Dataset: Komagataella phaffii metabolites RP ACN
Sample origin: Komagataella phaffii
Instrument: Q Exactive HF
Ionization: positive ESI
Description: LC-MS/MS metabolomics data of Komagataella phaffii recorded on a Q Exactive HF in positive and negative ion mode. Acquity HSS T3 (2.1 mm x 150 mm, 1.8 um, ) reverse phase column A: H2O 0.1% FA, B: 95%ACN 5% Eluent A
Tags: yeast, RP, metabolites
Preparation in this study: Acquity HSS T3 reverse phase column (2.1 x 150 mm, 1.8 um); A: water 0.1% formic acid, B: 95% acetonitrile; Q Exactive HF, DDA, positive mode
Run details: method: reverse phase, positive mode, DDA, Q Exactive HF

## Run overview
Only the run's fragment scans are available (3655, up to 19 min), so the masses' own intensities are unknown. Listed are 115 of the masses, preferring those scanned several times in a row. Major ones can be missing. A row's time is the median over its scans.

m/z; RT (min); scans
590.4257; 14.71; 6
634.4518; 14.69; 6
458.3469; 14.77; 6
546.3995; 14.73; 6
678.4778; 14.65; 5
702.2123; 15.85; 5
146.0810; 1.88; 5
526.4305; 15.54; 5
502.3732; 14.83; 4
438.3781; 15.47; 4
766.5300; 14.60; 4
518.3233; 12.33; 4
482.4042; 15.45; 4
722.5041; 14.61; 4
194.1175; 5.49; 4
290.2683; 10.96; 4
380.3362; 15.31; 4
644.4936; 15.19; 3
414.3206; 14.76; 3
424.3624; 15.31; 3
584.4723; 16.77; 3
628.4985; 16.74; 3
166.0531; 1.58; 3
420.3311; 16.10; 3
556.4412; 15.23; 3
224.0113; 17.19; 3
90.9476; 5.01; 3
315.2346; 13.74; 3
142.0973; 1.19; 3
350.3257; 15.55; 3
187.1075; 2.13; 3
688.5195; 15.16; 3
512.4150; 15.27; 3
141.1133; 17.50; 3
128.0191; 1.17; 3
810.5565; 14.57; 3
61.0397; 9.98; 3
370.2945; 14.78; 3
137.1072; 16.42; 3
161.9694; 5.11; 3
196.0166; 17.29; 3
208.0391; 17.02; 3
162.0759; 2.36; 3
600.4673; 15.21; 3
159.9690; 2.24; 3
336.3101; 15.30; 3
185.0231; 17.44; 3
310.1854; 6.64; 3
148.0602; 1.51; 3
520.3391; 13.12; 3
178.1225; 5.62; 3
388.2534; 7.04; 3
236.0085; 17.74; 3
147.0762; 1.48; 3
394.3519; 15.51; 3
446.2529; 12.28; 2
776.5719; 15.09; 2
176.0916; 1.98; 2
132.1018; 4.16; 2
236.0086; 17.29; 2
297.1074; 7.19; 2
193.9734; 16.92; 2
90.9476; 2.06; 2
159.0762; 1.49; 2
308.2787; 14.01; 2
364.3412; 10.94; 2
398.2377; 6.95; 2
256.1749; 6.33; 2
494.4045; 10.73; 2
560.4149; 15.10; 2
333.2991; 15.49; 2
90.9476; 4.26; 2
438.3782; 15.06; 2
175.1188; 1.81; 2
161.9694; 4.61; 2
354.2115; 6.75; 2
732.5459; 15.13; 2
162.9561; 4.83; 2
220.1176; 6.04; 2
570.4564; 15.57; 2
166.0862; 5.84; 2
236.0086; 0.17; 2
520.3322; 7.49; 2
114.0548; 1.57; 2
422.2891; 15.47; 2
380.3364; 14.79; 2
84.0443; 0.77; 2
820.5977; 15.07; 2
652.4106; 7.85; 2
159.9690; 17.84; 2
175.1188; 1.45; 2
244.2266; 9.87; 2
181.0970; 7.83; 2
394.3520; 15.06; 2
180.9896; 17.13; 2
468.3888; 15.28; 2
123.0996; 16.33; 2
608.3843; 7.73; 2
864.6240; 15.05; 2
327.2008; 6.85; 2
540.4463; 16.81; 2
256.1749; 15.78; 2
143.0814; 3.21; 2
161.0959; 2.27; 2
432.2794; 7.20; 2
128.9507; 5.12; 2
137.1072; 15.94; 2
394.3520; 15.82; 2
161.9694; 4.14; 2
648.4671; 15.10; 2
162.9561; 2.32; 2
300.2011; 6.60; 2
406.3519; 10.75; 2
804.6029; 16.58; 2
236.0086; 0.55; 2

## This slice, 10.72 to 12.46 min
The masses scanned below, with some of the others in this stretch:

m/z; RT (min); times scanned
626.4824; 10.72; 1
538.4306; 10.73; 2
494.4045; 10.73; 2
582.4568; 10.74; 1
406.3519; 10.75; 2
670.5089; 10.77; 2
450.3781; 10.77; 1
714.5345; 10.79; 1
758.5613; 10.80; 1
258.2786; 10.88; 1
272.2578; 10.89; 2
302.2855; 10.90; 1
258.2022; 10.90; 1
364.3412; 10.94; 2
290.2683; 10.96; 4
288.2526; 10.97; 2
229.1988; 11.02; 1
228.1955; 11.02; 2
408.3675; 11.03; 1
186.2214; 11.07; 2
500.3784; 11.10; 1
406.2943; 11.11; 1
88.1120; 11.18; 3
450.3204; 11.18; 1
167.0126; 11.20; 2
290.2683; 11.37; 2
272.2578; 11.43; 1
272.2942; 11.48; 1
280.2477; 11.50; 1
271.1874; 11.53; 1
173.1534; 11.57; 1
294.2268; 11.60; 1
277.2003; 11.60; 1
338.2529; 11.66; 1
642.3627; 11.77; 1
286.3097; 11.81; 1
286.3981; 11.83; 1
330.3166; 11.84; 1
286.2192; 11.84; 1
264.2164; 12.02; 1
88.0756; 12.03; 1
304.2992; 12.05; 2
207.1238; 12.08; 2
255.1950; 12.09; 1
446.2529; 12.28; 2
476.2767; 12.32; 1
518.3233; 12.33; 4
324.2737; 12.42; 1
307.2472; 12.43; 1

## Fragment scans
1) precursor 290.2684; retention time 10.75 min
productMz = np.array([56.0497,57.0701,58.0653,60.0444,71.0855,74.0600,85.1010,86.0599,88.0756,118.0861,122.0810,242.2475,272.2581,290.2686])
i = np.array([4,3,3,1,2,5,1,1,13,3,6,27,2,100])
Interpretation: Composition C16H36NO3+; not identified further. (p = 0.99).
Fragment ions:
56.0497: C3H6N+
57.0701: C4H9+
58.0653: C3H8N+
71.0855: C5H11+
74.0600: C3H8NO+
88.0756: C4H10NO+
118.0861: C5H12NO2+
122.0810: C4H12NO3+
242.2475: C15H32NO+ loss of CH4O2
272.2581: C16H34NO2+ loss of H2O
290.2686: C16H36NO3+ precursor

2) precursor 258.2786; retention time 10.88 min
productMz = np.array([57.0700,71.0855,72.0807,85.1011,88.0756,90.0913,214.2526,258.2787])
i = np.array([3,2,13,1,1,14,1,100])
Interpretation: Composition C16H36NO+; not identified further. (p = 1.00). Class: Organonitrogen compounds.
Fragment ions:
57.0700: C4H9+
71.0855: C5H11+
72.0807: C4H10N+
85.1011: C6H13+
88.0756: C4H10NO+
90.0913: C4H12NO+
214.2526: C14H32N+ loss of C2H4O
258.2787: C16H36NO+ precursor

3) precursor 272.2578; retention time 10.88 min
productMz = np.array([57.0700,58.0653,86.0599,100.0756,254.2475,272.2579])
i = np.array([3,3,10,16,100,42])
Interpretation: Ion C16H34NO2+, likely [M+H]+ of C16H33NO2; structure open. (p = 0.81).
Fragment ions:
86.0599: C4H8NO+
100.0756: C5H10NO+
254.2475: C16H32NO+ loss of H2O
272.2579: C16H34NO2+ precursor
Structure candidates for C16H33NO2 [M+H]+, most likely first:
CCCCCCCCCCCCN1CCOC(O)C1 (in silico) (11%)
other (89%)

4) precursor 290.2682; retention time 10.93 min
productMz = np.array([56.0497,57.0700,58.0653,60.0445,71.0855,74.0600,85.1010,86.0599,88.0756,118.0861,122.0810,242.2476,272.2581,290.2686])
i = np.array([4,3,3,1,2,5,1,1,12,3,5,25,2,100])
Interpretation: Composition C16H36NO3+; not identified further. (p = 0.99). Class: Organonitrogen compounds.
Fragment ions:
56.0497: C3H6N+
57.0700: C4H9+
58.0653: C3H8N+
71.0855: C5H11+
74.0600: C3H8NO+
86.0599: C4H8NO+
88.0756: C4H10NO+
118.0861: C5H12NO2+
122.0810: C4H12NO3+
242.2476: C15H32NO+ loss of CH4O2
272.2581: C16H34NO2+ loss of H2O
290.2686: C16H36NO3+ precursor

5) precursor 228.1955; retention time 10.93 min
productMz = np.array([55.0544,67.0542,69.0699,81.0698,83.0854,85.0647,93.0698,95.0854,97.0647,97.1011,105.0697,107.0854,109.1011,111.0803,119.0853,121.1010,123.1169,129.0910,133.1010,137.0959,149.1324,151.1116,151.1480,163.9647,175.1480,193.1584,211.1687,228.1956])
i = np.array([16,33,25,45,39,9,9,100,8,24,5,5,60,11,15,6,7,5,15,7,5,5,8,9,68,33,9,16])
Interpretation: Composition C13H26NO2+; not identified further. (p = 1.00). Class: Fatty Acyls.
Fragment ions:
55.0544: C4H7+
67.0542: C5H7+
69.0699: C5H9+
81.0698: C6H9+
83.0854: C6H11+
85.0647: C5H9O+
93.0698: C7H9+
95.0854: C7H11+
97.0647: C6H9O+
97.1011: C7H13+
105.0697: C8H9+
107.0854: C8H11+
109.1011: C8H13+
111.0803: C7H11O+
119.0853: C9H11+
121.1010: C9H13+
123.1169: C9H15+
129.0910: C7H13O2+ loss of C6H13N
133.1010: C10H13+
149.1324: C11H17+
151.1116: C10H15O+
151.1480: C11H19+ loss of C2H7NO2
175.1480: C13H19+ loss of 2 H2O + NH3
193.1584: C13H21O+ loss of H2O + NH3
211.1687: C13H23O2+ loss of NH3
228.1956: C13H26NO2+ precursor

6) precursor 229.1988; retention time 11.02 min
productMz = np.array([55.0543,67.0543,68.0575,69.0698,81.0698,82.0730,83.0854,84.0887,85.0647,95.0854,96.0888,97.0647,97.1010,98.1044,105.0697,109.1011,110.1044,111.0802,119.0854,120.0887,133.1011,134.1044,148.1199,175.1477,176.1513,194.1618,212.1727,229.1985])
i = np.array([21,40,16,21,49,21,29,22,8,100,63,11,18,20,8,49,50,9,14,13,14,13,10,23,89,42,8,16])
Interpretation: Composition C13H26NO2+; not identified further. The selected precursor is its M+1 isotope peak. (p = 0.98)

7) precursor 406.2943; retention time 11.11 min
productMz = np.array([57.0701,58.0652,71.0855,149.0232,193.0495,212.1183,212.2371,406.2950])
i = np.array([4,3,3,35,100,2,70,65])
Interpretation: C24H40NO4+ fits the precursor's mass; [M+H]+ of C24H39NO4. Structure not assigned.
Fragment ions:
149.0232: C8H5O3+
193.0495: C10H9O4+
212.2371: C14H30N+
406.2950: C24H40NO4+ precursor

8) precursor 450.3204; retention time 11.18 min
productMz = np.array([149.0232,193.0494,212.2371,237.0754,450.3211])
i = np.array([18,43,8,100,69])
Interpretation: Formula only (level 4): ion C26H44NO5+; adduct uncertain.
Fragment ions:
149.0232: C8H5O3+
193.0494: C10H9O4+
212.2371: C14H30N+
237.0754: C12H13O5+
450.3211: C26H44NO5+ precursor

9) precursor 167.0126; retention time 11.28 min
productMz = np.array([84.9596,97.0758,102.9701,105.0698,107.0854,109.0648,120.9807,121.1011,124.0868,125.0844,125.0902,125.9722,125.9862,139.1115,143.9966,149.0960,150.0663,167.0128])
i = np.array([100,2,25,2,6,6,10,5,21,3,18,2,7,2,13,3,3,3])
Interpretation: Reads as inorganic or metal-containing ion. (p = 0.80)

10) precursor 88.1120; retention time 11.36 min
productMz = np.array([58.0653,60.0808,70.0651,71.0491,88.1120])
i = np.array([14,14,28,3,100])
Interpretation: Ion C5H14N+, likely [M+H]+ of C5H13N; structure open. (p = 0.87).
Fragment ions:
58.0653: C3H8N+ loss of C2H6
60.0808: C3H10N+ loss of C2H4
88.1120: C5H14N+ precursor
Structure candidates for C5H13N [M+H]+, most likely first:
N-ethylpropan-1-amine, CCCNCC (6%)
N-ethylpropan-2-amine, CCNC(C)C (6%)
Isoamylamine, CC(C)CCN (6%)
Pentylamine, CCCCCN (5%)
N,N-dimethylpropan-1-amine, CCCN(C)C (4%)
other (73%)

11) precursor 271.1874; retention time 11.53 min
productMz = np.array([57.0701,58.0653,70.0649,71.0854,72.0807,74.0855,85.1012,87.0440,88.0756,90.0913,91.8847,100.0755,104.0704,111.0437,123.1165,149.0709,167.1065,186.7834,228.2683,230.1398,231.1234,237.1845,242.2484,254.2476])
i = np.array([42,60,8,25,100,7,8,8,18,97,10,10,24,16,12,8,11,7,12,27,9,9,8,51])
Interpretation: Composition C13H28NaO4+; not identified further. This ion alone may not settle the call. Some main peaks are unassigned, so the spectrum may be mixed.

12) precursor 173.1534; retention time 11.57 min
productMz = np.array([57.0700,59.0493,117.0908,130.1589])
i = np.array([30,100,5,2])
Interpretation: Ion C10H21O2+, likely [M+H]+ of C10H20O2; structure open. (p = 0.96).
Fragment ions:
57.0700: C4H9+
59.0493: C3H7O+
117.0908: C6H13O2+ loss of C4H8
Structure candidates for C10H20O2 [M+H]+, most likely first:
Heptanal propyleneglycol acetal, CCCCCCC1OCC(C)O1 (44%)
other (56%)

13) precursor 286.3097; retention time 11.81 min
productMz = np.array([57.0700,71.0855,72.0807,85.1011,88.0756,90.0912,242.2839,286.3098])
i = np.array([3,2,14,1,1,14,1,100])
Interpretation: Composition C18H40NO+; not identified further. (p = 1.00). Class: Organonitrogen compounds.
Fragment ions:
57.0700: C4H9+
71.0855: C5H11+
72.0807: C4H10N+
85.1011: C6H13+
88.0756: C4H10NO+
90.0912: C4H12NO+
242.2839: C16H36N+ loss of C2H4O
286.3098: C18H40NO+ precursor

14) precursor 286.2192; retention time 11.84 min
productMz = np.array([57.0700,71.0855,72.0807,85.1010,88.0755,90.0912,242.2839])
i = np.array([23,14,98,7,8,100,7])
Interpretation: Ion C16H32NOS+; neutral C16H31NOS, RDBE 2; structure open.
Fragment ions:
57.0700: C4H9+
71.0855: C5H11+
72.0807: C4H10N+
85.1010: C6H13+
88.0755: C4H10NO+
90.0912: C4H12NO+

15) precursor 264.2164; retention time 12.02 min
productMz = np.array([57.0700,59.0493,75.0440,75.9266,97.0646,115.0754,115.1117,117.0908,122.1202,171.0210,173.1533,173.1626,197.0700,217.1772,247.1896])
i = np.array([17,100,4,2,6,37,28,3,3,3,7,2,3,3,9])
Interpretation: Ion C13H30NO4+, likely [M+NH4]+ of C13H26O4; structure open. (p = 0.95).
Fragment ions:
57.0700: C4H9+
59.0493: C3H7O+
97.0646: C6H9O+
115.0754: C6H11O2+
115.1117: C7H15O+
173.1533: C10H21O2+ loss of C3H9NO2
247.1896: C13H27O4+ loss of NH3

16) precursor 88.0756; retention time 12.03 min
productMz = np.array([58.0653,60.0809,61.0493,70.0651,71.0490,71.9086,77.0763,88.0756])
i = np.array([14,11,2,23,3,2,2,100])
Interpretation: Ion formula probably C4H10NO+. The call may need more than this one scan. (p = 0.84).
Fragment ions:
58.0653: C3H8N+ loss of CH2O
60.0809: C3H10N+ loss of CO
70.0651: C4H8N+ loss of H2O
71.0490: C4H7O+ loss of NH3
88.0756: C4H10NO+ precursor
Structure candidates for C4H9NO [M+H]+, most likely first:
3-aminobutan-2-one, CC(=O)C(C)N (9%)
Isobutyramide, CC(C)C(N)=O (4%)
other (87%)

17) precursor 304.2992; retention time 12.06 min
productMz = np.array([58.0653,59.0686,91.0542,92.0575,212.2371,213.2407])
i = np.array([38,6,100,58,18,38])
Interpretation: [M]+ of C21H38N: Benzododecinium, CCCCCCCCCCCC[N+](C)(C)Cc1ccccc1, or an isomer much like it. (p = 0.99).
Fragment ions:
58.0653: C3H8N+
91.0542: C7H7+
212.2371: C14H30N+ loss of C7H8

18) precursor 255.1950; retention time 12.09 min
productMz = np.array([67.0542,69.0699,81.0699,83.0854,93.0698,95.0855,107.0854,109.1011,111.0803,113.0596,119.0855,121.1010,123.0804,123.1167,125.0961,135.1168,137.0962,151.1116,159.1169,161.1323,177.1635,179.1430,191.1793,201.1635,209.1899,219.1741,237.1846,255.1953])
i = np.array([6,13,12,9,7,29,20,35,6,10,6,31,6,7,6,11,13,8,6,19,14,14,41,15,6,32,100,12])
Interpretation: Composition C15H27O3+; not identified further. (p = 1.00).
Fragment ions:
67.0542: C5H7+
69.0699: C5H9+
81.0699: C6H9+
83.0854: C6H11+
93.0698: C7H9+
95.0855: C7H11+
107.0854: C8H11+
109.1011: C8H13+
111.0803: C7H11O+
113.0596: C6H9O2+
119.0855: C9H11+
121.1010: C9H13+
123.0804: C8H11O+
123.1167: C9H15+
125.0961: C8H13O+
135.1168: C10H15+
137.0962: C9H13O+
151.1116: C10H15O+
159.1169: C12H15+
161.1323: C12H17+
177.1635: C13H21+ loss of C2H6O3
179.1430: C12H19O+ loss of C3H8O2
191.1793: C14H23+ loss of CH2O2 + H2O
201.1635: C15H21+ loss of 3 H2O
209.1899: C14H25O+ loss of CH2O2
219.1741: C15H23O+ loss of 2 H2O
237.1846: C15H25O2+ loss of H2O
255.1953: C15H27O3+ precursor

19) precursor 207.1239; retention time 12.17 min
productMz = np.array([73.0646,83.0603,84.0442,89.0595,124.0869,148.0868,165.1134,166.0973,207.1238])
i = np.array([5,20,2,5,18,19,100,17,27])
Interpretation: Composition C10H15N4O+; not identified further. (p = 0.95).
Fragment ions:
73.0646: C4H9O+
83.0603: C4H7N2+
124.0869: C6H10N3+ loss of C4H5NO
148.0868: C8H10N3+ loss of C2H5NO
165.1134: C8H13N4+ loss of C2H2O
166.0973: C8H12N3O+ loss of C2H3N
207.1238: C10H15N4O+ precursor

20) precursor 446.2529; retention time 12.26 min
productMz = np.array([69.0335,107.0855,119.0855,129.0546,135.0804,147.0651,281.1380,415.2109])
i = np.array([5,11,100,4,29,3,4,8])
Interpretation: Composition C25H36NO6+; not identified further. (p = 1.00).
Fragment ions:
69.0335: C4H5O+
107.0855: C8H11+
119.0855: C9H11+
135.0804: C9H11O+
415.2109: C24H31O6+ loss of CH5N

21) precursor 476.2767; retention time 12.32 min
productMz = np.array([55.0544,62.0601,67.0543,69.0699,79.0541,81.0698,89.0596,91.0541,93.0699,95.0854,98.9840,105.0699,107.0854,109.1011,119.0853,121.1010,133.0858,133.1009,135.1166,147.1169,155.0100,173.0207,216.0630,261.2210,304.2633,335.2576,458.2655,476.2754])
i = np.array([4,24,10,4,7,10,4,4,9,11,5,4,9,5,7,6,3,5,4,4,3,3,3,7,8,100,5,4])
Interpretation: LPE 18:3, C23H42NO7P, [M+H]+; lysophosphatidylethanolamine by its class-specific fragments.
Fragment ions:
55.0544: C4H7+
62.0601: C2H8NO+
67.0543: C5H7+
69.0699: C5H9+
79.0541: C6H7+
81.0698: C6H9+
89.0596: C4H9O2+
93.0699: C7H9+
95.0854: C7H11+
98.9840: H4O4P+
107.0854: C8H11+
109.1011: C8H13+
119.0853: C9H11+
121.1010: C9H13+
133.1009: C10H13+
261.2210: C18H29O+
304.2633: C20H34NO+
335.2576: C21H35O3+
458.2655: C23H41NO6P+ loss of H2O
476.2754: C23H43NO7P+ precursor

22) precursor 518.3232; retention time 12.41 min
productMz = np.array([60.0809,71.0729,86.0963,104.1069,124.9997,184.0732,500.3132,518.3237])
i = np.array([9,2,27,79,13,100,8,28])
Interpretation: Lipid: LPC 18:3 (C26H48NO7P, [M+H]+).
Fragment ions:
60.0809: C3H10N+
86.0963: C5H12N+
104.1069: C5H14NO+
124.9997: C2H6O4P+
184.0732: C5H15NO4P+
500.3132: C26H47NO6P+ loss of H2O
518.3237: C26H49NO7P+ precursor

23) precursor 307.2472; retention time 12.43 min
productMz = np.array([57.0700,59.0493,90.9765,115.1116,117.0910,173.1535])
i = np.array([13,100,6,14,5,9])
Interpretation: Ion C16H35O5+, likely [M+H]+ of C16H34O5; structure open. (p = 0.99). Class: Organooxygen compounds.
Fragment ions:
57.0700: C4H9+
59.0493: C3H7O+
115.1116: C7H15O+
117.0910: C6H13O2+
173.1535: C10H21O2+

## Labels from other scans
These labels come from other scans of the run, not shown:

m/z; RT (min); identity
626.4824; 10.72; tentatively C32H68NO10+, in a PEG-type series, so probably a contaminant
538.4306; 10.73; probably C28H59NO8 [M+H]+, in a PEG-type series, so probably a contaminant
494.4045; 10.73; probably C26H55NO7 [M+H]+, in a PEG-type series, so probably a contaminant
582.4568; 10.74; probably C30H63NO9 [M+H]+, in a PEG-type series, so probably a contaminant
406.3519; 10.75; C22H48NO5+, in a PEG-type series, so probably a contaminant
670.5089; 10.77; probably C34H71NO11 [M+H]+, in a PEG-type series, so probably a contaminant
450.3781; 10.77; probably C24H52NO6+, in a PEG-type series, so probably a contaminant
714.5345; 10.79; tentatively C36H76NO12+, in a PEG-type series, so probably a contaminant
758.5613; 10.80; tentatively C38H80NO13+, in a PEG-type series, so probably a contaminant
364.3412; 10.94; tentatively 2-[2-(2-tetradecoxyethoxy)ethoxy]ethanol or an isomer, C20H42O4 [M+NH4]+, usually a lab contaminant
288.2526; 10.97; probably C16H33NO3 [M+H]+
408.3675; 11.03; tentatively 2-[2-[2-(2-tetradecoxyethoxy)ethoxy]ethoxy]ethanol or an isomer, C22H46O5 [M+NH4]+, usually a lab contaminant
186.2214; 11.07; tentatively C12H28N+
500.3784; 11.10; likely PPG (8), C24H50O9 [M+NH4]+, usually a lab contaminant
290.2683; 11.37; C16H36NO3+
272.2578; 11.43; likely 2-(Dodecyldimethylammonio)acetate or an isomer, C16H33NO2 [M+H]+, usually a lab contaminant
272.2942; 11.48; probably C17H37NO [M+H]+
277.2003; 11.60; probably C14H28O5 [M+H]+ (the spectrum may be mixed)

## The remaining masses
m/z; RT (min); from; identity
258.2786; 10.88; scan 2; C16H36NO+
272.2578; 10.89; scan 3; probably C16H33NO2 [M+H]+
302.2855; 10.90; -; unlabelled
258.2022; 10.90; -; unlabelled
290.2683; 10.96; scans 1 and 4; C16H36NO3+
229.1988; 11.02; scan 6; perhaps an isotope peak of C13H26NO2+
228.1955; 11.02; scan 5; C13H26NO2+
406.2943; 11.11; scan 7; probably C24H39NO4 [M+H]+
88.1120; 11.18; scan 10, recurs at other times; probably C5H13N [M+H]+ (perhaps background, or a peak's tail)
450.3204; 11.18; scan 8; C26H44NO5+
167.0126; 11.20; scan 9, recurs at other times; probably an inorganic or metal-containing ion (perhaps background, or a peak's tail)
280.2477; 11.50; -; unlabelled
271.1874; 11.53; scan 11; probably C13H28NaO4+ (the spectrum may be mixed)
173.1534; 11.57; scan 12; probably C10H20O2 [M+H]+
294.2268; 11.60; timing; probably [M+NH4]+ of the molecule that gives 277.2003 (C14H28O5)
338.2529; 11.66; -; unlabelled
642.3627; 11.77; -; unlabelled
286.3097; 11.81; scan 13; C18H40NO+
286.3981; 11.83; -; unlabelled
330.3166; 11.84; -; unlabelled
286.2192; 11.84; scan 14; C16H32NOS+
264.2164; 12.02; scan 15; probably C13H26O4 [M+NH4]+
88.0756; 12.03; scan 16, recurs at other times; tentatively C4H10NO+ (perhaps background, or a peak's tail)
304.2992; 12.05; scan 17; Benzododecinium or an isomer, C21H38N [M]+, usually a lab contaminant
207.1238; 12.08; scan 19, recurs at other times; C10H15N4O+ (perhaps background, or a peak's tail)
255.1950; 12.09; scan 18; C15H27O3+
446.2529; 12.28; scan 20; C25H36NO6+
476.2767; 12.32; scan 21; LPE 18:3, C23H42NO7P [M+H]+
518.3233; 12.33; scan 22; LPC 18:3, C26H48NO7P [M+H]+
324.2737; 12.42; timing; probably [M+NH4]+ of the molecule that gives 307.2472 (C16H34O5)
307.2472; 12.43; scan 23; probably C16H34O5 [M+H]+

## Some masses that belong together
- At 11.60 min, 2 masses probably come from one molecule, C14H28O5: 277.2003 [M+H]+ and 294.2268 [M+NH4]+.
- At 12.43 min, 2 masses probably come from one molecule, C16H34O5: 307.2472 [M+H]+ and 324.2737 [M+NH4]+.